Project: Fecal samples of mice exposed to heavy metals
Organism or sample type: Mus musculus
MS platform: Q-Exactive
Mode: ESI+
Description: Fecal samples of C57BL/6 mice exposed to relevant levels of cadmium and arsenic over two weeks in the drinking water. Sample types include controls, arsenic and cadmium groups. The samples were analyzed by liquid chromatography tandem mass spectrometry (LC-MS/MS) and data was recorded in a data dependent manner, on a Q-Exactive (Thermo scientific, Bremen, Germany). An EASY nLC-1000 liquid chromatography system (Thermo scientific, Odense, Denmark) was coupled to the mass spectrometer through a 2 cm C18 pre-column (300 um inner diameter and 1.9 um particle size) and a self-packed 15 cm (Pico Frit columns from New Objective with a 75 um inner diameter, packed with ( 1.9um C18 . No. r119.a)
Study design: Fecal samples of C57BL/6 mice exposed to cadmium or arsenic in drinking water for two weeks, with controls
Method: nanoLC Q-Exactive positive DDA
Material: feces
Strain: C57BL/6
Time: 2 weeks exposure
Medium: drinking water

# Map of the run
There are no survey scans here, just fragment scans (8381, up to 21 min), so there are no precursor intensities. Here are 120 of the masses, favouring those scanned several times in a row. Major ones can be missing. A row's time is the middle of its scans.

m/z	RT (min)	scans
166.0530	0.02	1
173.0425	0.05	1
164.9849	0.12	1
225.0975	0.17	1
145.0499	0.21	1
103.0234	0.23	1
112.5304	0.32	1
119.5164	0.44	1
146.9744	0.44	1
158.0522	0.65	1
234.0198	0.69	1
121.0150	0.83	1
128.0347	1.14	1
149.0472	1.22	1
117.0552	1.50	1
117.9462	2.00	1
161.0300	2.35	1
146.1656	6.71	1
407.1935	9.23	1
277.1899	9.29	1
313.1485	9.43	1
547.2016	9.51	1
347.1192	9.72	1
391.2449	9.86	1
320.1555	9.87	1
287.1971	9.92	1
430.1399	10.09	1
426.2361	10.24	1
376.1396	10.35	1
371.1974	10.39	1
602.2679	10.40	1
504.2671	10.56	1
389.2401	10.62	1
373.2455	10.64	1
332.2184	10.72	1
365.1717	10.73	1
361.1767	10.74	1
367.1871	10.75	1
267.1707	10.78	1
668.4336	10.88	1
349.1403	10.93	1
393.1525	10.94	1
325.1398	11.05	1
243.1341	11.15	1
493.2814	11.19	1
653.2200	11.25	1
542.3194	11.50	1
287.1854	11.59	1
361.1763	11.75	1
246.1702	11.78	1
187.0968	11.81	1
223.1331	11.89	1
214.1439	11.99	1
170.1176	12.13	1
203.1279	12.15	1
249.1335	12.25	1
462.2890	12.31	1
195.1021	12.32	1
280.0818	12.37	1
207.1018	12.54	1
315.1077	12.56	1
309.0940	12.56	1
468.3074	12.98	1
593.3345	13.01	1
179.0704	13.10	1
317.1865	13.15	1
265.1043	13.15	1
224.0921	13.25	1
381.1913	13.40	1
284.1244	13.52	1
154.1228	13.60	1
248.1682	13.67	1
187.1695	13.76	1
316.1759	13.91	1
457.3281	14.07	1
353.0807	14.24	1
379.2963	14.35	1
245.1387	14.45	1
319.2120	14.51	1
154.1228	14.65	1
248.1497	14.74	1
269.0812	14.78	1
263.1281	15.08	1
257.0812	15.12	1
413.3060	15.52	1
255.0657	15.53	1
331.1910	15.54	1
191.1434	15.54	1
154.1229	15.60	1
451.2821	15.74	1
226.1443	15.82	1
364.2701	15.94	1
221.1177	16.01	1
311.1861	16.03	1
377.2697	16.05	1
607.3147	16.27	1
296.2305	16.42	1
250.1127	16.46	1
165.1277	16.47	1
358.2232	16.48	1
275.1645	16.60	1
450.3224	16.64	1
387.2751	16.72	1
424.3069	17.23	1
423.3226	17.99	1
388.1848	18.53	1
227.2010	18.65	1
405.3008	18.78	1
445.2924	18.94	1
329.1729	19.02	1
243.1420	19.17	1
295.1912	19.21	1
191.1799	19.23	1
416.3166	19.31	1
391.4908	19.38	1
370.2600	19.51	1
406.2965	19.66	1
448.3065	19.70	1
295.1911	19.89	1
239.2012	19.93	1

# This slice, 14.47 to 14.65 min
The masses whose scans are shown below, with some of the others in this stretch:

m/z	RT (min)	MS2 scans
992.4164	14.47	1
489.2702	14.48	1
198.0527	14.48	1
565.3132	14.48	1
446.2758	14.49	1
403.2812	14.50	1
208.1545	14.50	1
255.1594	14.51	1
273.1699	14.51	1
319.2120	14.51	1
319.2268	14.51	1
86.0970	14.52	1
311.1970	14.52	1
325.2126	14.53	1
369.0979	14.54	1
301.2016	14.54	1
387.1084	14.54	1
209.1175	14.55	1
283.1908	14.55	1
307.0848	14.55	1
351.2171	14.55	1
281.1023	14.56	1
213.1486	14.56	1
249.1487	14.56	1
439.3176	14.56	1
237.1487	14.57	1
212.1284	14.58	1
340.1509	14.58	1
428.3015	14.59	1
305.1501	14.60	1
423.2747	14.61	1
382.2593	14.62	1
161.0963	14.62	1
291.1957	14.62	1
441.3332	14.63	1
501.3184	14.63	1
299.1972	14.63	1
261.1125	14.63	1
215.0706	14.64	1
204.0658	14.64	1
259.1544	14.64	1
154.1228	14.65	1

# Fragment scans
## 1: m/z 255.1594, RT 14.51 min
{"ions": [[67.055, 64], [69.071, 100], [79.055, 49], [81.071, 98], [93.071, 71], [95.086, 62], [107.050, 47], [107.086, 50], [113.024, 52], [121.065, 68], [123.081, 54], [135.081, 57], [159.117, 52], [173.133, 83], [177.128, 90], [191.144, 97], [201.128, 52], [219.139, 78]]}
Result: Ion C14H23O4+, likely [M+H]+ of C14H22O4; structure open.
Annotated peaks: 219.139 C14H19O2+ (loss of 2 H2O); 201.128 C14H17O+ (loss of 3 H2O); 191.144 C13H19O+ (loss of CH2O2 + H2O); 177.128 C12H17O+ (loss of C2H6O3); 173.133 C13H17+; 159.117 C12H15+; 135.081 C9H11O+; 123.081 C8H11O+; 121.065 C8H9O+; 113.024 C5H5O3+; 107.086 C8H11+; 107.050 C7H7O+; 95.086 C7H11+; 93.071 C7H9+; 81.071 C6H9+; 79.055 C6H7+; 69.071 C5H9+; 67.055 C5H7+

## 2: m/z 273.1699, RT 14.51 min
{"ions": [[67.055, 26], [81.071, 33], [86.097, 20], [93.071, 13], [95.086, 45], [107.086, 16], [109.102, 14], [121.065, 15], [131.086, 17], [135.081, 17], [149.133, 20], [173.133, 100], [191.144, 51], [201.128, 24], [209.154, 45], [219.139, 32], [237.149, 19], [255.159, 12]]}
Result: Mass differences fit H2O to 255.159, 2 H2O to 237.149, 3 H2O to 219.139, CH2O2 + H2O to 209.154. Low-mass fragments fit 149.133 C11H17+, 109.102 C8H13+, 107.086 C8H11+, 95.086 C7H11+, 93.071 C7H9+, 86.097 C5H12N+, 81.071 C6H9+, 67.055 C5H7+. Often a marker: 86.097 (leucine or isoleucine immonium); isomers are possible.

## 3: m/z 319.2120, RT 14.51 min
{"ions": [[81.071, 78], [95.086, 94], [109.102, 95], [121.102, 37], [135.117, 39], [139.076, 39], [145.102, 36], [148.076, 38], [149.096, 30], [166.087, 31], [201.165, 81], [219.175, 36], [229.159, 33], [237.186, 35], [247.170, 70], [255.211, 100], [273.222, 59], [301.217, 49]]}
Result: Ion formula probably C16H31O6+. This ion alone may not settle the call.
Annotated peaks: 247.170 C16H23O2+; 237.186 C15H25O2+; 229.159 C16H21O+; 219.175 C15H23O+; 201.165 C15H21+; 149.096 C10H13O+; 145.102 C11H13+; 139.076 C8H11O2+; 135.117 C10H15+; 121.102 C9H13+; 109.102 C8H13+; 95.086 C7H11+; 81.071 C6H9+

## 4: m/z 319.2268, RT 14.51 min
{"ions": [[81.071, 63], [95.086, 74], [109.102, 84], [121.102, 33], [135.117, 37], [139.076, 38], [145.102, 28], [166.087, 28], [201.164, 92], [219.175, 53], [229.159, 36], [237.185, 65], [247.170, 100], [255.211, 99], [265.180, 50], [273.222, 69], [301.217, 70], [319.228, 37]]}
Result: Ion formula C20H31O3+; adduct and structure open.
Annotated peaks: 319.228 C20H31O3+ (precursor); 301.217 C20H29O2+ (loss of H2O); 273.222 C19H29O+ (loss of CH2O2); 265.180 C16H25O3+ (loss of C4H6); 255.211 C19H27+ (loss of CH2O2 + H2O); 247.170 C16H23O2+ (loss of C4H8O); 237.185 C15H25O2+ (loss of C5H6O); 229.159 C16H21O+ (loss of C4H10O2); 219.175 C15H23O+; 201.164 C15H21+; 145.102 C11H13+; 139.076 C8H11O2+; 135.117 C10H15+; 121.102 C9H13+; 109.102 C8H13+; 95.086 C7H11+; 81.071 C6H9+

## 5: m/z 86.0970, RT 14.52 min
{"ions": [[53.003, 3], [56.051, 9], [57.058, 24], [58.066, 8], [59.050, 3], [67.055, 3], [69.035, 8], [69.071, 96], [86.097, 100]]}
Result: Ion C5H12N+, likely [M+H]+ of C5H11N; structure open.
Annotated peaks: 86.097 C5H12N+ (precursor); 69.071 C5H9+ (loss of NH3); 58.066 C3H8N+ (loss of C2H4); 56.051 C3H6N+ (loss of C2H6)

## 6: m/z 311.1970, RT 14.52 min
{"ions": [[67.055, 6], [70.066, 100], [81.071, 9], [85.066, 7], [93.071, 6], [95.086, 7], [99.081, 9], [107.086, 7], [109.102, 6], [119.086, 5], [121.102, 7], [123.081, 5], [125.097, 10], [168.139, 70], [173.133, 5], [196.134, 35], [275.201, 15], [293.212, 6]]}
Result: Ion C16H27N2O4+, likely [M+H]+ of C16H26N2O4; structure open.
Annotated peaks: 196.134 C11H18NO2+; 173.133 C13H17+; 168.139 C10H18NO+; 125.097 C8H13O+; 123.081 C8H11O+; 121.102 C9H13+; 119.086 C9H11+; 109.102 C8H13+; 107.086 C8H11+; 99.081 C6H11O+; 95.086 C7H11+; 93.071 C7H9+; 85.066 C5H9O+; 81.071 C6H9+; 70.066 C4H8N+; 67.055 C5H7+
Chance of each structure for C16H26N2O4 [M+H]+: 16% CCCCCC(=O)N1CCCC1C(=O)N1CCCC1C(=O)O (in silico); 84% not listed

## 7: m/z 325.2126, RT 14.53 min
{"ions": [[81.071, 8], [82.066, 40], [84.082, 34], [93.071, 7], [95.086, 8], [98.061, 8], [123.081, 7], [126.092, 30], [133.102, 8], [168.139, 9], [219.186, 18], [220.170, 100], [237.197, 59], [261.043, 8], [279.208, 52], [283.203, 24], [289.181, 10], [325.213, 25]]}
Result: Ion formula C17H29N2O4+; adduct and structure open.
Annotated peaks: 325.213 C17H29N2O4+ (precursor); 283.203 C15H27N2O3+ (loss of C2H2O); 279.208 C16H27N2O2+ (loss of CH2O2); 237.197 C14H25N2O+ (loss of C3H4O3); 220.170 C14H22NO+; 219.186 C14H23N2+; 168.139 C10H18NO+; 133.102 C10H13+; 126.092 C7H12NO+; 123.081 C8H11O+; 98.061 C5H8NO+; 95.086 C7H11+; 93.071 C7H9+; 84.082 C5H10N+; 82.066 C5H8N+; 81.071 C6H9+

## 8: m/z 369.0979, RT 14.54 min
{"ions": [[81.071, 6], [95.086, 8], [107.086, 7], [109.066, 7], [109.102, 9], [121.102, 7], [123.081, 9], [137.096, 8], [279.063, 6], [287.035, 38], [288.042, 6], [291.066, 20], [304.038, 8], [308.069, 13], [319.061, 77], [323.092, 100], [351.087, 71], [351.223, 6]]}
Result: Ion formula C20H17O7+; adduct and structure open.
Annotated peaks: 351.087 C20H15O6+ (loss of H2O); 323.092 C19H15O5+ (loss of CH2O2); 319.061 C19H11O5+; 308.069 C18H12O5+•; 291.066 C18H11O4+ (loss of C2H6O3); 123.081 C8H11O+; 109.066 C7H9O+; 107.086 C8H11+; 81.071 C6H9+

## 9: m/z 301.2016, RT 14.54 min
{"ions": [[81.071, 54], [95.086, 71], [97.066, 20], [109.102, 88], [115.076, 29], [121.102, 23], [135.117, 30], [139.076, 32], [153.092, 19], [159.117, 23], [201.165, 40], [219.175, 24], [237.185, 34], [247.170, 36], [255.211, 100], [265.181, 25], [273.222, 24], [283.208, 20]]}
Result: Ion C16H29O5+, likely [M+H]+ of C16H28O5; structure open.
Annotated peaks: 265.181 C16H25O3+ (loss of 2 H2O); 247.170 C16H23O2+ (loss of 3 H2O); 237.185 C15H25O2+ (loss of CH2O2 + H2O); 219.175 C15H23O+; 201.165 C15H21+; 159.117 C12H15+; 153.092 C9H13O2+; 139.076 C8H11O2+; 135.117 C10H15+; 121.102 C9H13+; 115.076 C6H11O2+; 109.102 C8H13+; 97.066 C6H9O+; 95.086 C7H11+; 81.071 C6H9+

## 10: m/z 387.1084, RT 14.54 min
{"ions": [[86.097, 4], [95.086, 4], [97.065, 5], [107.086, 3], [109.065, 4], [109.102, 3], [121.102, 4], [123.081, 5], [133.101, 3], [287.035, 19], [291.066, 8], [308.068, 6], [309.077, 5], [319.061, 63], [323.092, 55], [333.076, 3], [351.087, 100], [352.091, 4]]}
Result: Ion C20H19O8+, likely [M+H]+ of C20H18O8; structure open.
Annotated peaks: 351.087 C20H15O6+ (loss of 2 H2O); 323.092 C19H15O5+ (loss of CH2O2 + H2O); 319.061 C19H11O5+; 309.077 C18H13O5+ (loss of C2H6O3); 291.066 C18H11O4+; 123.081 C8H11O+; 121.102 C9H13+; 97.065 C6H9O+
Chance of each structure for C20H18O8 [M+H]+: 9% Diferulic acid, COc1cc(C=CC(=O)O)cc(-c2cc(C=CC(=O)O)cc(OC)c2O)c1O; 3% beta-Rhodomycinone, CCC1(O)CC(O)c2c(O)c3c(c(O)c2C1O)C(=O)c1cccc(O)c1C3=O; 88% not listed

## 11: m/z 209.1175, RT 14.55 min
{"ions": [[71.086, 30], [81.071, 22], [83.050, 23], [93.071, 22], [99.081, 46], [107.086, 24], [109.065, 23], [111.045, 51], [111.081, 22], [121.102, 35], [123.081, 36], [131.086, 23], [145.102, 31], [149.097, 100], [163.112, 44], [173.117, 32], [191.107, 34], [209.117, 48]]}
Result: Ion formula C12H17O3+; adduct and structure open.
Annotated peaks: 209.117 C12H17O3+ (precursor); 191.107 C12H15O2+ (loss of H2O); 163.112 C11H15O+ (loss of CH2O2); 149.097 C10H13O+ (loss of C2H4O2); 145.102 C11H13+ (loss of CH2O2 + H2O); 131.086 C10H11+ (loss of C2H6O3); 123.081 C8H11O+ (loss of C4H6O2); 121.102 C9H13+ (loss of C3H4O3); 111.081 C7H11O+ (loss of C5H6O2); 111.045 C6H7O2+ (loss of C6H10O); 109.065 C7H9O+; 107.086 C8H11+; 99.081 C6H11O+; 93.071 C7H9+; 83.050 C5H7O+; 81.071 C6H9+; 71.086 C5H11+

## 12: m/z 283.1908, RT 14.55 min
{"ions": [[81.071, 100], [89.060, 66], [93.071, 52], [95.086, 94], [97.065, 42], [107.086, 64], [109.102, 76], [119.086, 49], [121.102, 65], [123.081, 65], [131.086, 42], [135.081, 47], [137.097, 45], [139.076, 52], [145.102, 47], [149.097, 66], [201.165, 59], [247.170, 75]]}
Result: Ion C16H27O4+, likely [M+H]+ of C16H26O4; structure open.
Annotated peaks: 247.170 C16H23O2+ (loss of 2 H2O); 201.165 C15H21+; 149.097 C10H13O+; 145.102 C11H13+; 139.076 C8H11O2+; 137.097 C9H13O+; 135.081 C9H11O+; 131.086 C10H11+; 123.081 C8H11O+; 121.102 C9H13+; 119.086 C9H11+; 109.102 C8H13+; 107.086 C8H11+; 97.065 C6H9O+; 95.086 C7H11+; 93.071 C7H9+; 81.071 C6H9+

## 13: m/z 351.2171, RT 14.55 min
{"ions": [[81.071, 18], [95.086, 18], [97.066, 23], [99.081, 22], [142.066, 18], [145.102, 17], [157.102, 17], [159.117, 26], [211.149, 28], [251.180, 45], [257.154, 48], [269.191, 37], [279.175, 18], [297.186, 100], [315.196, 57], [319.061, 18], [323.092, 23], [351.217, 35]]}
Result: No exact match. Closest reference: 3a-7,12-diketo-cholanic-acid, CC(CCC(=O)O)C1CCC2C3C(=O)CC4CC(O)CCC4(C)C3CC(=O)C12C ([M+H]+ 405.2636), shifted by -54.0470 (-C4H6). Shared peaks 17, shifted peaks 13. So [M+H]+ of C20H30O5. The link is tentative.
Annotated peaks: 351.217 C20H31O5+ (precursor); 315.196 C20H27O3+ (loss of 2 H2O); 297.186 C20H25O2+ (loss of 3 H2O); 269.191 C19H25O+; 257.154 C17H21O2+; 251.180 C19H23+; 159.117 C12H15+; 157.102 C12H13+; 145.102 C11H13+; 95.086 C7H11+

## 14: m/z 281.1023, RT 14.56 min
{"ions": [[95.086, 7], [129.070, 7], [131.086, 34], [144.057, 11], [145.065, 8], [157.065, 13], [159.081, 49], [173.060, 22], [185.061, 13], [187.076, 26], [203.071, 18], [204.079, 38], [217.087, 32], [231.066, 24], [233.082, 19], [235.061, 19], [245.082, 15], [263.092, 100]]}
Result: Ion C14H17O6+, likely [M+H]+ of C14H16O6; structure open.
Annotated peaks: 263.092 C14H15O5+ (loss of H2O); 245.082 C14H13O4+ (loss of 2 H2O); 235.061 C12H11O5+ (loss of C2H6O); 233.082 C13H13O4+ (loss of CH4O2); 231.066 C13H11O4+; 217.087 C13H13O3+ (loss of CH2O2 + H2O); 204.079 C12H12O3+•; 203.071 C12H11O3+ (loss of C2H6O3); 187.076 C12H11O2+ (loss of C2H6O4); 185.061 C12H9O2+; 173.060 C11H9O2+; 159.081 C11H11O+; 157.065 C11H9O+; 145.065 C10H9O+; 144.057 C10H8O+•; 131.086 C10H11+; 129.070 C10H9+; 95.086 C7H11+

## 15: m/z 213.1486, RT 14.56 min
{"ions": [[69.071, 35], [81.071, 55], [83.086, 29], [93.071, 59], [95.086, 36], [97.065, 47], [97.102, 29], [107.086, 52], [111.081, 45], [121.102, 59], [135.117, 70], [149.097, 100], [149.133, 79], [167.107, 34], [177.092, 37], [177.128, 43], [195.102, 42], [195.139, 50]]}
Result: Ion formula C12H21O3+; adduct and structure open.
Annotated peaks: 195.139 C12H19O2+ (loss of H2O); 177.128 C12H17O+ (loss of 2 H2O); 167.107 C10H15O2+ (loss of C2H6O); 149.133 C11H17+ (loss of CH2O2 + H2O); 149.097 C10H13O+; 135.117 C10H15+ (loss of C2H6O3); 121.102 C9H13+ (loss of C3H8O3); 111.081 C7H11O+; 107.086 C8H11+; 97.102 C7H13+; 97.065 C6H9O+; 95.086 C7H11+; 93.071 C7H9+; 83.086 C6H11+; 81.071 C6H9+; 69.071 C5H9+

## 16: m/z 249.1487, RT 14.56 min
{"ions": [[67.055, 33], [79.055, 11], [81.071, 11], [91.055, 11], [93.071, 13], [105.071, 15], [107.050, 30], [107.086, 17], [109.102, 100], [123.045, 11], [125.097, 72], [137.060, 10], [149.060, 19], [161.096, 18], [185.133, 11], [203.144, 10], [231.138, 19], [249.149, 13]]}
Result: Ion formula C15H21O3+; adduct and structure open.
Annotated peaks: 249.149 C15H21O3+ (precursor); 231.138 C15H19O2+ (loss of H2O); 203.144 C14H19O+ (loss of CH2O2); 185.133 C14H17+ (loss of CH2O2 + H2O); 161.096 C11H13O+ (loss of C4H8O2); 149.060 C9H9O2+; 137.060 C8H9O2+; 125.097 C8H13O+; 123.045 C7H7O2+; 109.102 C8H13+; 107.086 C8H11+; 107.050 C7H7O+; 105.071 C8H9+; 93.071 C7H9+; 91.055 C7H7+; 81.071 C6H9+; 79.055 C6H7+; 67.055 C5H7+

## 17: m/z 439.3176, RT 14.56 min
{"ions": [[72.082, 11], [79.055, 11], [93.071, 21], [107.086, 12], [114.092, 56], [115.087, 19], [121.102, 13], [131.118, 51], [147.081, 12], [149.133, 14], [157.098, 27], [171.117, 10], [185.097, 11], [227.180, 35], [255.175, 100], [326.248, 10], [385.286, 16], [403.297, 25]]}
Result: Ion C24H43N2O5+, likely [M+H]+ of C24H42N2O5; structure open.
Annotated peaks: 403.297 C24H39N2O3+ (loss of 2 H2O); 385.286 C24H37N2O2+ (loss of 3 H2O); 326.248 C22H32NO+; 227.180 C17H23+; 185.097 C13H13O+; 171.117 C13H15+; 157.098 C7H13N2O2+; 149.133 C11H17+; 147.081 C10H11O+; 131.118 C6H15N2O+; 121.102 C9H13+; 115.087 C5H11N2O+; 114.092 C6H12NO+; 107.086 C8H11+; 93.071 C7H9+; 79.055 C6H7+; 72.082 C4H10N+

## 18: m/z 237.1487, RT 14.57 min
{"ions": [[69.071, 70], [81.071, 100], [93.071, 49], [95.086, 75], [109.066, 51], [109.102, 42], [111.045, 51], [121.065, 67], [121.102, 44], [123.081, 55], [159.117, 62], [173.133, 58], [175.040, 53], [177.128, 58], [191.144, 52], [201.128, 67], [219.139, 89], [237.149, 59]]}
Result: Ion formula C14H21O3+; adduct and structure open.
Annotated peaks: 237.149 C14H21O3+ (precursor); 219.139 C14H19O2+ (loss of H2O); 201.128 C14H17O+ (loss of 2 H2O); 191.144 C13H19O+ (loss of CH2O2); 177.128 C12H17O+ (loss of C2H4O2); 173.133 C13H17+ (loss of CH2O2 + H2O); 159.117 C12H15+ (loss of C2H6O3); 123.081 C8H11O+; 121.102 C9H13+; 121.065 C8H9O+; 111.045 C6H7O2+; 109.102 C8H13+; 109.066 C7H9O+; 95.086 C7H11+; 93.071 C7H9+; 81.071 C6H9+; 69.071 C5H9+

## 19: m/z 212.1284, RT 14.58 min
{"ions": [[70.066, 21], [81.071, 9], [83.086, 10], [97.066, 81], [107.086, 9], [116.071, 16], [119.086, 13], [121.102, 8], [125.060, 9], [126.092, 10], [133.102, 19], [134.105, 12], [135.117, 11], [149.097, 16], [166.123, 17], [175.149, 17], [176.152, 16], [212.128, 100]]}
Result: Ion C11H18NO3+, likely [M+H]+ of C11H17NO3; structure open.
Annotated peaks: 212.128 C11H18NO3+ (precursor); 166.123 C10H16NO+ (loss of CH2O2); 149.097 C10H13O+ (loss of CH5NO2); 135.117 C10H15+ (loss of CH3NO3); 133.102 C10H13+ (loss of CH5NO3); 126.092 C7H12NO+ (loss of C4H6O2); 125.060 C7H9O2+ (loss of C4H9NO); 121.102 C9H13+ (loss of C2H5NO3); 119.086 C9H11+ (loss of C2H7NO3); 116.071 C5H10NO2+ (loss of C6H8O); 107.086 C8H11+; 97.066 C6H9O+; 83.086 C6H11+; 81.071 C6H9+; 70.066 C4H8N+
Chance of each structure for C11H17NO3 [M+H]+: 8% CCCC=CC(=O)N1CCCC1C(=O)O (in silico); 3% 1-[(E)-4-methylpent-2-enoyl]pyrrolidine-2-carboxylic acid, CC(C)C=CC(=O)N1CCCC1C(=O)O; 89% not listed

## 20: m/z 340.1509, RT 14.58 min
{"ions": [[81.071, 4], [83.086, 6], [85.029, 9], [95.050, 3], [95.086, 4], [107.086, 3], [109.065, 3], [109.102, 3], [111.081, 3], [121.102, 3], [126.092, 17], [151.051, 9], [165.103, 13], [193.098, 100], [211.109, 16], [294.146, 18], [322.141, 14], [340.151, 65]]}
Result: Ion C15H22N3O6+, likely [M+H]+ of C15H21N3O6; structure open.
Annotated peaks: 340.151 C15H22N3O6+ (precursor); 322.141 C15H20N3O5+ (loss of H2O); 294.146 C14H20N3O4+ (loss of CH2O2); 211.109 C10H15N2O3+; 193.098 C10H13N2O2+; 165.103 C9H13N2O+; 151.051 C7H7N2O2+; 126.092 C7H12NO+; 95.086 C7H11+; 85.029 C4H5O2+; 83.086 C6H11+

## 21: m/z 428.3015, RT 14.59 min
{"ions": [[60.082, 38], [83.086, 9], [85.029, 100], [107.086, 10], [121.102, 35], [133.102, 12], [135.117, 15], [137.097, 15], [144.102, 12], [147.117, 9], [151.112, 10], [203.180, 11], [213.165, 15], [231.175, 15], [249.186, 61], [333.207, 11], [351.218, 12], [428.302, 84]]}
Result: Fragments are those of a acylcarnitine. Mass fits CAR 16:2;O2, C23H41NO6, as [M+H]+.
Annotated peaks: 428.302 C23H42NO6+ (precursor); 351.218 C20H31O5+; 333.207 C20H29O4+; 249.186 C16H25O2+; 231.175 C16H23O+; 213.165 C16H21+; 203.180 C15H23+; 151.112 C10H15O+; 147.117 C11H15+; 144.102 C7H14NO2+; 137.097 C9H13O+; 135.117 C10H15+; 133.102 C10H13+; 121.102 C9H13+; 107.086 C8H11+; 85.029 C4H5O2+; 83.086 C6H11+; 60.082 C3H10N+

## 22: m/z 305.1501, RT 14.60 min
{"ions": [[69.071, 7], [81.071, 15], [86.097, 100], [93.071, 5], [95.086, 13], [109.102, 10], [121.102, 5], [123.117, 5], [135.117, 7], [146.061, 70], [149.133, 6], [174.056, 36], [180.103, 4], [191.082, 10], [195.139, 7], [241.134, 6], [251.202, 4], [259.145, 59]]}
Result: Ion C16H21N2O4+, likely [M+H]+ of C16H20N2O4; structure open. Likely class: Carboxylic acids and derivatives.
Annotated peaks: 259.145 C15H19N2O2+ (loss of CH2O2); 241.134 C15H17N2O+ (loss of CH2O2 + H2O); 195.139 C12H19O2+; 191.082 C10H11N2O2+; 180.103 C10H14NO2+; 174.056 C10H8NO2+; 149.133 C11H17+; 146.061 C9H8NO+; 135.117 C10H15+; 123.117 C9H15+; 121.102 C9H13+; 109.102 C8H13+; 95.086 C7H11+; 93.071 C7H9+; 86.097 C5H12N+; 81.071 C6H9+; 69.071 C5H9+
Chance of each structure for C16H20N2O4 [M+H]+: 12% CCC(C)C(NC(=O)CC1C(=O)Nc2ccccc21)C(=O)O (in silico); 88% not listed

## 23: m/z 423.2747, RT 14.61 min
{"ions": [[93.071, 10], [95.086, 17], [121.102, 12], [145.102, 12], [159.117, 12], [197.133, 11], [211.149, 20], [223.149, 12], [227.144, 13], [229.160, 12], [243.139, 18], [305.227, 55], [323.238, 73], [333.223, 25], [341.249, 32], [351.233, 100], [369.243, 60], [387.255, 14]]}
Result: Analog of 3a-7,12-diketo-cholanic-acid (CC(CCC(=O)O)C1CCC2C3C(=O)CC4CC(O)CCC4(C)C3CC(=O)C12C); mass difference +18.0106, +H2O. (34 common, 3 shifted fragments) Ion formula C24H39O6+. Probably water added: a hydrated form, or a less dehydrated ion of the same compound; the site is not known. The scaffold is a hypothesis.
Annotated peaks: 387.255 C24H35O4+ (loss of 2 H2O); 369.243 C24H33O3+ (loss of 3 H2O); 351.233 C24H31O2+; 341.249 C23H33O2+; 333.223 C24H29O+; 323.238 C23H31O+; 305.227 C23H29+; 229.160 C16H21O+; 227.144 C16H19O+; 223.149 C17H19+; 211.149 C16H19+; 197.133 C15H17+; 159.117 C12H15+; 145.102 C11H13+; 121.102 C9H13+; 95.086 C7H11+; 93.071 C7H9+

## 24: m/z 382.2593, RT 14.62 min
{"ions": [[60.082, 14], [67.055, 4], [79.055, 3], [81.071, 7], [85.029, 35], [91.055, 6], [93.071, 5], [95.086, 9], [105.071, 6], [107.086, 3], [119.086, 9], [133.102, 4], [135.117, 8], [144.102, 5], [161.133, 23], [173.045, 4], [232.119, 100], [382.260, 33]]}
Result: Ion C21H36NO5+, likely [M+H]+ of C21H35NO5; structure open.
Annotated peaks: 382.260 C21H36NO5+ (precursor); 232.119 C10H18NO5+; 161.133 C12H17+; 144.102 C7H14NO2+; 135.117 C10H15+; 133.102 C10H13+; 119.086 C9H11+; 105.071 C8H9+; 95.086 C7H11+; 93.071 C7H9+; 91.055 C7H7+; 85.029 C4H5O2+; 81.071 C6H9+; 67.055 C5H7+; 60.082 C3H10N+

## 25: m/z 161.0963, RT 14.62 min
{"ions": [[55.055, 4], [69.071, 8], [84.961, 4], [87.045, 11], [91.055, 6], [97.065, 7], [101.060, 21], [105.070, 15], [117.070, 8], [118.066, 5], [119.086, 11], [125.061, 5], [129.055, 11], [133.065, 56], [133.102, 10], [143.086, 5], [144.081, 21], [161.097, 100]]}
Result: Ion formula C11H13O+; adduct and structure open.
Annotated peaks: 161.097 C11H13O+ (precursor); 143.086 C11H11+ (loss of H2O); 133.102 C10H13+ (loss of CO); 133.065 C9H9O+ (loss of C2H4); 119.086 C9H11+ (loss of C2H2O); 117.070 C9H9+ (loss of C2H4O); 105.070 C8H9+ (loss of C3H4O); 97.065 C6H9O+ (loss of C5H4); 91.055 C7H7+ (loss of C4H6O); 69.071 C5H9+ (loss of C6H4O); 55.055 C4H7+

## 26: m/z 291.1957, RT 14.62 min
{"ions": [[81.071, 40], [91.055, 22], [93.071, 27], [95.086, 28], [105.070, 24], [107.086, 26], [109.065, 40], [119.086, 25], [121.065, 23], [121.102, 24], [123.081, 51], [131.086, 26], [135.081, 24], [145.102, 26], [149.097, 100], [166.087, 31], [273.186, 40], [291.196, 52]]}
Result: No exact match. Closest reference: FA 18:4;O ([M+H]+ 293.2111), shifted by -2.0157 (-H2). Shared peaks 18, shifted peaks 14. Formula C18H26O3, [M+H]+. The formula is firmer than the structure.
Annotated peaks: 291.196 C18H27O3+ (precursor); 273.186 C18H25O2+ (loss of H2O); 149.097 C10H13O+; 145.102 C11H13+; 135.081 C9H11O+; 131.086 C10H11+; 123.081 C8H11O+; 121.102 C9H13+; 121.065 C8H9O+; 119.086 C9H11+; 109.065 C7H9O+; 107.086 C8H11+; 105.070 C8H9+; 95.086 C7H11+; 93.071 C7H9+; 91.055 C7H7+; 81.071 C6H9+

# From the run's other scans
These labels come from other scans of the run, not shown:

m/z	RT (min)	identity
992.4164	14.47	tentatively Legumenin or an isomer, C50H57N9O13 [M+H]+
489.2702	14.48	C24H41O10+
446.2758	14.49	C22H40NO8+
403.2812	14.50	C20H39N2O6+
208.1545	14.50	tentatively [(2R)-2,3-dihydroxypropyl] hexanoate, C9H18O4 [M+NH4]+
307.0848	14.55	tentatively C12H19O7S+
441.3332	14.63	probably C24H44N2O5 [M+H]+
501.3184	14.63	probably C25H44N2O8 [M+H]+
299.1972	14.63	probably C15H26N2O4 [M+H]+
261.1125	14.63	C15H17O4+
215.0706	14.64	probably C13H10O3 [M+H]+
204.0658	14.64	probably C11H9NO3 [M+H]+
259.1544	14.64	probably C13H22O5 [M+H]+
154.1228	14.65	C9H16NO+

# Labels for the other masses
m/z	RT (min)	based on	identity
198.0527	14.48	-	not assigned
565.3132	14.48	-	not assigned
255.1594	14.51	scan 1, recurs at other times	probably C14H22O4 [M+H]+ (perhaps background, or a peak's tail)
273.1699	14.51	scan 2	not assigned
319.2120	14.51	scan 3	tentatively C16H31O6+
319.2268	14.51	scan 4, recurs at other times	C20H31O3+ (perhaps background, or a peak's tail)
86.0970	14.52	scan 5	probably C5H11N [M+H]+
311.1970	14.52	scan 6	probably C16H26N2O4 [M+H]+
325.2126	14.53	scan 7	C17H29N2O4+
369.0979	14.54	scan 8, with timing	probably [M+H-H2O]+ of the molecule that gives 387.1084 (C20H18O8)
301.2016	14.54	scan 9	probably C16H28O5 [M+H]+
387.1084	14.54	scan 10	probably C20H18O8 [M+H]+
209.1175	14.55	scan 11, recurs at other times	C12H17O3+ (perhaps background, or a peak's tail)
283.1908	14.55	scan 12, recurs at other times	probably C16H26O4 [M+H]+ (perhaps background, or a peak's tail)
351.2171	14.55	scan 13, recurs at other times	probably C20H30O5 [M+H]+ (perhaps background, or a peak's tail)
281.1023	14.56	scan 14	probably C14H16O6 [M+H]+
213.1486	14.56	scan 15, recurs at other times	C12H21O3+ (perhaps background, or a peak's tail)
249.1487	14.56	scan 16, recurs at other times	C15H21O3+ (perhaps background, or a peak's tail)
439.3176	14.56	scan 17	probably C24H42N2O5 [M+H]+
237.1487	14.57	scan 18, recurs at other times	C14H21O3+ (perhaps background, or a peak's tail)
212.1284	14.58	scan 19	probably C11H17NO3 [M+H]+
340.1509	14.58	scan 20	probably C15H21N3O6 [M+H]+
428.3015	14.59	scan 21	CAR 16:2;O2, C23H41NO6 [M+H]+
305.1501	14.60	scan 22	probably C16H20N2O4 [M+H]+
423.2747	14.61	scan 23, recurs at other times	C24H39O6+ (perhaps background, or a peak's tail)
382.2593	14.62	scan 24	probably C21H35NO5 [M+H]+
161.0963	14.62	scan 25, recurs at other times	C11H13O+ (perhaps background, or a peak's tail)
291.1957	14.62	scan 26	probably C18H26O3 [M+H]+

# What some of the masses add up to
- At 14.54 min, 2 masses probably come from one molecule, C20H18O8: 387.1084 [M+H]+ and 369.0979 [M+H-H2O]+.